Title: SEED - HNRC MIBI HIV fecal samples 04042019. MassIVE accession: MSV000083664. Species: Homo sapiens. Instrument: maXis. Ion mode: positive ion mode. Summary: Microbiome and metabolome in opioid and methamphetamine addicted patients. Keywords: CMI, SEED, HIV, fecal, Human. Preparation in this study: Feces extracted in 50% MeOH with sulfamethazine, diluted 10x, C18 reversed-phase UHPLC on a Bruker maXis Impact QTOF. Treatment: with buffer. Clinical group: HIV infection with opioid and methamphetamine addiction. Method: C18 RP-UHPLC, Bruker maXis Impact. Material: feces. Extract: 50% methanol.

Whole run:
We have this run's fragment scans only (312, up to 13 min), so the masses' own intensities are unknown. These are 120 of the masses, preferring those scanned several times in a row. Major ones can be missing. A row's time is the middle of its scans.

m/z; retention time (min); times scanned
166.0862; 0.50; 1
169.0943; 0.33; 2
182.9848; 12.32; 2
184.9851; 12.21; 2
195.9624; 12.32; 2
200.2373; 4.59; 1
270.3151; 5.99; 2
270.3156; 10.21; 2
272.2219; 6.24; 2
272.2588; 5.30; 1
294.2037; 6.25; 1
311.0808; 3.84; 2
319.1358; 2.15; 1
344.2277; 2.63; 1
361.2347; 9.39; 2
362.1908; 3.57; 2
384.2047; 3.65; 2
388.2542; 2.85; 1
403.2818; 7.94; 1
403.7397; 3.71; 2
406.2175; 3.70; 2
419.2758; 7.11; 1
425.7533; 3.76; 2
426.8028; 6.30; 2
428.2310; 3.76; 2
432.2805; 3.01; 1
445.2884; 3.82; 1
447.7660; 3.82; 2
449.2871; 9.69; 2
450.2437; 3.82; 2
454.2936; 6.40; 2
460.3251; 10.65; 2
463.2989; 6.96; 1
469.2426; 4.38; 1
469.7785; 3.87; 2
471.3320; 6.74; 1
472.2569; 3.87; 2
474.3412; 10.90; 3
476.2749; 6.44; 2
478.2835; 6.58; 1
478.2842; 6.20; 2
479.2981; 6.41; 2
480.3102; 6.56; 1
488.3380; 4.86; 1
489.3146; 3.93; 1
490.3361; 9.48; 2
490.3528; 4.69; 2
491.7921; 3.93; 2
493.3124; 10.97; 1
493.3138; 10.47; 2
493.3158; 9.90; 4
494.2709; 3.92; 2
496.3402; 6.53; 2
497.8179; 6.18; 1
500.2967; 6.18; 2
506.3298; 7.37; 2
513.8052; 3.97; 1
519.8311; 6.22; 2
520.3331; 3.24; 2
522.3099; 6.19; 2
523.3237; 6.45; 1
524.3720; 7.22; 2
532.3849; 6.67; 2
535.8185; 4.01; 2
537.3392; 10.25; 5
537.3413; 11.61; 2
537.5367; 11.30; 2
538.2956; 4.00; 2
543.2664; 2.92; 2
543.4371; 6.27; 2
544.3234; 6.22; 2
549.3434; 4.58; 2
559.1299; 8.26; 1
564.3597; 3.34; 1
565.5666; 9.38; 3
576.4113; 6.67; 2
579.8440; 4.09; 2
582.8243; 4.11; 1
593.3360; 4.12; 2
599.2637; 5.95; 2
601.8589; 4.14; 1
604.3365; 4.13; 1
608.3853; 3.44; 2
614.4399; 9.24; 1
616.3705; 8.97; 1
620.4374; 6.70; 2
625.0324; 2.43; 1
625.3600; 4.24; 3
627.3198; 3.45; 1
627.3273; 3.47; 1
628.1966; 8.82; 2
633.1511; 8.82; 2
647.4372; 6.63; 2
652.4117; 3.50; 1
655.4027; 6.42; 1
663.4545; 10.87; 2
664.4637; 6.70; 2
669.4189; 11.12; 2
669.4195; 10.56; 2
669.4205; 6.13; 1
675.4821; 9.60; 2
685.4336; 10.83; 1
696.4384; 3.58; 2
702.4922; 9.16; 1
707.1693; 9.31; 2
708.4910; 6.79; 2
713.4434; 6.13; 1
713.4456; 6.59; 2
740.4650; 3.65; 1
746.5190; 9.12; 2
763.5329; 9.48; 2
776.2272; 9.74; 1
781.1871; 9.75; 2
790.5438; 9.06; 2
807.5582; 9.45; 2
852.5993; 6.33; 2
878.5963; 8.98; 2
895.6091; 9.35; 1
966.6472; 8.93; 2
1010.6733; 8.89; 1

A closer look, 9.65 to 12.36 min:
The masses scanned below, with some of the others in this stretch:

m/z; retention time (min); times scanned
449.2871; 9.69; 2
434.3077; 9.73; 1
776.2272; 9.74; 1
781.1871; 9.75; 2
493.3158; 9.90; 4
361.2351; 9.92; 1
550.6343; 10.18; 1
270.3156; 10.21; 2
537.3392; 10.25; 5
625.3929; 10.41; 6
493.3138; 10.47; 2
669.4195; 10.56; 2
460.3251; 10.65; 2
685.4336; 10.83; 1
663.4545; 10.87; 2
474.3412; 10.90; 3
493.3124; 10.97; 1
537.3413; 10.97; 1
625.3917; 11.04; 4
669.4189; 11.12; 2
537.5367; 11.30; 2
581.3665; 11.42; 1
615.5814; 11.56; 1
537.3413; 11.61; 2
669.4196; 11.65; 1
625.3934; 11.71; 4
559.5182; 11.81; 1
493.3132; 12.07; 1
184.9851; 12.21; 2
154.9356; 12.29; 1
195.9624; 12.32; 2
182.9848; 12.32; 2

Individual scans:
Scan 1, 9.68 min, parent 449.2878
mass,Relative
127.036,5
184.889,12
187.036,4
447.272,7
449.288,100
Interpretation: Tentative composition C24H42NaO6+.

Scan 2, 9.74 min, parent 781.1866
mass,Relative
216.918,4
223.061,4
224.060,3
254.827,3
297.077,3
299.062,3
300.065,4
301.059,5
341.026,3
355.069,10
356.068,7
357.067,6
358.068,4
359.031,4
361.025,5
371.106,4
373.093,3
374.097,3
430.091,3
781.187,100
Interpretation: Likely siloxane background ion. Confidence 0.95.

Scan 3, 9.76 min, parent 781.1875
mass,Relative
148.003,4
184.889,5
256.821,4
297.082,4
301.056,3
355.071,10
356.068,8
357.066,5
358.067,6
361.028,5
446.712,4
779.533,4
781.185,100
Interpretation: Likely siloxane background ion. This scan alone may not settle the call. Confidence 0.93.

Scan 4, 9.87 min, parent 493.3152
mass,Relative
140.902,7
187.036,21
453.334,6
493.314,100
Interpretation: Ion C26H46NaO7+, likely [M+Na]+ of C26H46O7; structure open. Another ion of the same compound would help confirm this. Confidence 0.72.

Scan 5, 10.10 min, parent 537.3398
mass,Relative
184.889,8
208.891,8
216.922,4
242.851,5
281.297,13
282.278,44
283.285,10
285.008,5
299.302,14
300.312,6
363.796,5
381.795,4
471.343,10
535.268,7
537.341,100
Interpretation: Tentative composition C28H50NaO8+. Another ion of the same compound would help confirm this.

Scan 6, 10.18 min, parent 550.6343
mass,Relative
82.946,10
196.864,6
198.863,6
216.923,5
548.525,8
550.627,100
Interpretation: Likely inorganic or metal-containing ion. Confidence 0.65.

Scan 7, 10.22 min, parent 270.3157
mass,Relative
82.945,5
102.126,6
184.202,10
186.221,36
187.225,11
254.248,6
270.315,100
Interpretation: The ion is C18H40N+. This scan alone may not settle the call.

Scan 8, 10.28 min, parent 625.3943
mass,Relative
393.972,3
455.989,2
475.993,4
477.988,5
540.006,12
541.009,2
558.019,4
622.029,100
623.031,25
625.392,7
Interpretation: Tentative composition C32H58NaO10+. Another ion of the same compound would help confirm this. Much of the strong signal is not assigned to this ion.

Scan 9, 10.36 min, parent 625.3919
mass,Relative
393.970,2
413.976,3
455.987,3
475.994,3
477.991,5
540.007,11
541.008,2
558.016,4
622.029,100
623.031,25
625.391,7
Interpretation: Tentative composition C32H58NaO10+. Another ion of the same compound would help confirm this. Much of the strong signal is not assigned to this ion.

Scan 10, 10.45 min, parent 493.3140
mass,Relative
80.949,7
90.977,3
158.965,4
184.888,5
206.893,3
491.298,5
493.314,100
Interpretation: The ion is C26H46NaO7+. Another ion of the same compound would help confirm this.

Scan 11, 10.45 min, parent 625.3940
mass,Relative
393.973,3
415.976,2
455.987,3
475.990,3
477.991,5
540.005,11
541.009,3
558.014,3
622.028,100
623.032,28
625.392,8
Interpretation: The ion is C32H58NaO10+. Another ion of the same compound would help confirm this. Much of the strong signal is not assigned to this ion.

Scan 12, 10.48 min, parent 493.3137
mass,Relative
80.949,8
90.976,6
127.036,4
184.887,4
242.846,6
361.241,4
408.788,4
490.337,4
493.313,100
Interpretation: Tentative composition C26H46NaO7+. Another ion of the same compound would help confirm this.

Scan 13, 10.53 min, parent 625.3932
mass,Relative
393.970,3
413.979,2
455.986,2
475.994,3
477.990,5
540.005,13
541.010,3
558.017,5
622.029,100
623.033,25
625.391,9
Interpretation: Tentative composition C32H58NaO10+. Another ion of the same compound would help confirm this. Much of the strong signal is not assigned to this ion.

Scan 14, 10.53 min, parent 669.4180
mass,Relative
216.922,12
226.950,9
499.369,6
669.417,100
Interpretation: Tentative composition C34H62NaO11+. Another ion of the same compound would help confirm this.

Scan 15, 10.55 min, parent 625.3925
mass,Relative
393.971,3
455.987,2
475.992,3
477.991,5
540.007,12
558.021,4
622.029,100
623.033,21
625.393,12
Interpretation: Tentative composition C32H58NaO10+. Another ion of the same compound would help confirm this. Much of the strong signal is not assigned to this ion.

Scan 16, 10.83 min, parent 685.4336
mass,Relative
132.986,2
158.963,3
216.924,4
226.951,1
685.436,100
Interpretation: The ion is C42H63NaO4P+. Another ion of the same compound would help confirm this.

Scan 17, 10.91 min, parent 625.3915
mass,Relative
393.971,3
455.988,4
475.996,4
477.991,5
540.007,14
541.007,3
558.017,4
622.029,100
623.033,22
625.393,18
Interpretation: The ion is C32H58NaO10+. Another ion of the same compound would help confirm this. Much of the strong signal is not assigned to this ion.

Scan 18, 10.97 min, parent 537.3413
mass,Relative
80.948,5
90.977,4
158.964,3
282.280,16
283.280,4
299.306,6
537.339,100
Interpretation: Tentative composition C28H50NaO8+. Another ion of the same compound would help confirm this.

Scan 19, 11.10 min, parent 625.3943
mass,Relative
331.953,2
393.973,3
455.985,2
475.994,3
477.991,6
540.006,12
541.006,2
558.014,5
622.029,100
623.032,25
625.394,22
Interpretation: Tentative composition C32H58NaO10+. Another ion of the same compound would help confirm this. Much of the strong signal is not assigned to this ion.

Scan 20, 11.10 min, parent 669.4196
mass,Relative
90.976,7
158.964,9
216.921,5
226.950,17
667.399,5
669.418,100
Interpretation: Tentative composition C34H62NaO11+. Another ion of the same compound would help confirm this.

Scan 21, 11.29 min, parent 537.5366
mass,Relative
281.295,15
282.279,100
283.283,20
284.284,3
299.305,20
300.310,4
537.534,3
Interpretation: [M+H]+ of C34H68N2O2; a weak lead is N-[2-(hexadecanoylamino)ethyl]hexadecanamide, CCCCCCCCCCCCCCCC(=O)NCCNC(=O)CCCCCCCCCCCCCCC or something close to it. Confidence 0.68. Likely class: Fatty Acyls.
Annotated peaks: 281.295 C18H37N2+; 282.279 C18H36NO+; 299.305 C18H39N2O+; 537.534 C34H69N2O2+ precursor

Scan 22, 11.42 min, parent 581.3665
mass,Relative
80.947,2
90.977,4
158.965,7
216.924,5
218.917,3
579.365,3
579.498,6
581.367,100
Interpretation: The ion is C30H54NaO9+. Another ion of the same compound would help confirm this.

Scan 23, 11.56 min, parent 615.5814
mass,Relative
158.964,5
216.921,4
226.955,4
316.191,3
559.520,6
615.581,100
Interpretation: Likely inorganic or metal-containing ion. Confidence 0.80.

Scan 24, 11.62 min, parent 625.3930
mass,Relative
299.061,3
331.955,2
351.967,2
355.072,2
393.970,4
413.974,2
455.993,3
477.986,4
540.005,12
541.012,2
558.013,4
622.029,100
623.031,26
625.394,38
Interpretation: The ion is C32H58NaO10+. Another ion of the same compound would help confirm this. Much of the strong signal is not assigned to this ion.

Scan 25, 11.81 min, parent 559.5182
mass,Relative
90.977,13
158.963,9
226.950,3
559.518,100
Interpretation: Likely inorganic or metal-containing ion. This scan alone may not settle the call. Confidence 0.78.

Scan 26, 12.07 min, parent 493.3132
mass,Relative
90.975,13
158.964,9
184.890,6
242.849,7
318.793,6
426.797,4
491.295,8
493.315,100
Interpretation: Tentative composition C26H46NaO7+. Another ion of the same compound would help confirm this.

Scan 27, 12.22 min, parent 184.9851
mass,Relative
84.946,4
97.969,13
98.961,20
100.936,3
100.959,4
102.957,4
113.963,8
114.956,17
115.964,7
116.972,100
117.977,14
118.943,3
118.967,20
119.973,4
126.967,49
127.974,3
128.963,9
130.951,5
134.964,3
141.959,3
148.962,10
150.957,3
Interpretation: Likely inorganic or metal-containing ion. Confidence 0.80.

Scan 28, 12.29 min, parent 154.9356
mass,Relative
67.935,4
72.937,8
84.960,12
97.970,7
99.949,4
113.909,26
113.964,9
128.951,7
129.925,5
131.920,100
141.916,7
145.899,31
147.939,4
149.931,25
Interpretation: Likely inorganic or metal-containing ion. Confidence 0.80.

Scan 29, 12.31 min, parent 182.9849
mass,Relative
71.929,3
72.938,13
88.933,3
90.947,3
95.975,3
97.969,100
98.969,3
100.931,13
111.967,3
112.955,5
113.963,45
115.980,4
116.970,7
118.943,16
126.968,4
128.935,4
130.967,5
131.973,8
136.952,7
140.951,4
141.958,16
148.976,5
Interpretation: Likely inorganic or metal-containing ion. Confidence 0.80.

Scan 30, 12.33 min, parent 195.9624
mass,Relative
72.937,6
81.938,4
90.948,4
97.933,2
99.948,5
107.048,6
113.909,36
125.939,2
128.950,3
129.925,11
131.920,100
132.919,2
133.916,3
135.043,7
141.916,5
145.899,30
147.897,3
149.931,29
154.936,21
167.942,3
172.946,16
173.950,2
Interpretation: Likely inorganic or metal-containing ion. Confidence 0.80.

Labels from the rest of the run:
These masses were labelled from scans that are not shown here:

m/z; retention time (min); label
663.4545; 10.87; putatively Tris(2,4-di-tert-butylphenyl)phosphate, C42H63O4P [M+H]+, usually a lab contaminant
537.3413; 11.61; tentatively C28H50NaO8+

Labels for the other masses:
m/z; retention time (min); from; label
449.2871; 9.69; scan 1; tentatively C24H42NaO6+
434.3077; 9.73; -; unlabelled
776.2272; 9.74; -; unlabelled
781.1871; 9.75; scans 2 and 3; probably a siloxane background ion
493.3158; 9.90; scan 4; probably C26H46O7 [M+Na]+
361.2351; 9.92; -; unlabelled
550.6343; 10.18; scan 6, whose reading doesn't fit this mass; unlabelled
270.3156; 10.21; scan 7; probably C18H40N+
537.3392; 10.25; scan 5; tentatively C28H50NaO8+
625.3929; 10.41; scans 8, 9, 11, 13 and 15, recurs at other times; tentatively C32H58NaO10+ (the spectrum may be mixed) (perhaps background, or a peak's tail)
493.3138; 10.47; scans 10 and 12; probably C26H46NaO7+
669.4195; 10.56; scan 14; tentatively C34H62NaO11+
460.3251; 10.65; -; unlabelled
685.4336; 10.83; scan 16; probably C42H63NaO4P+
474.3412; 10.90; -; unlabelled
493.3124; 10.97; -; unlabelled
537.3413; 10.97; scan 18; tentatively C28H50NaO8+
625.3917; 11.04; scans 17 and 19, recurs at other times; probably C32H58NaO10+ (the spectrum may be mixed) (perhaps background, or a peak's tail)
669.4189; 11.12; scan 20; tentatively C34H62NaO11+
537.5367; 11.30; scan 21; tentatively N-[2-(hexadecanoylamino)ethyl]hexadecanamide or an isomer, C34H68N2O2 [M+H]+, usually a lab contaminant
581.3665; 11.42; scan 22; probably C30H54NaO9+
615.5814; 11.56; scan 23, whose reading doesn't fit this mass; unlabelled
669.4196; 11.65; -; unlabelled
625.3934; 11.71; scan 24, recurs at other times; probably C32H58NaO10+ (the spectrum may be mixed) (perhaps background, or a peak's tail)
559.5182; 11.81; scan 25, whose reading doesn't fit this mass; unlabelled
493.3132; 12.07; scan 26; tentatively C26H46NaO7+
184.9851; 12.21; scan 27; probably an inorganic or metal-containing ion
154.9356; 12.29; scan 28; probably an inorganic or metal-containing ion
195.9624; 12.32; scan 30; probably an inorganic or metal-containing ion
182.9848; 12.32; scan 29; probably an inorganic or metal-containing ion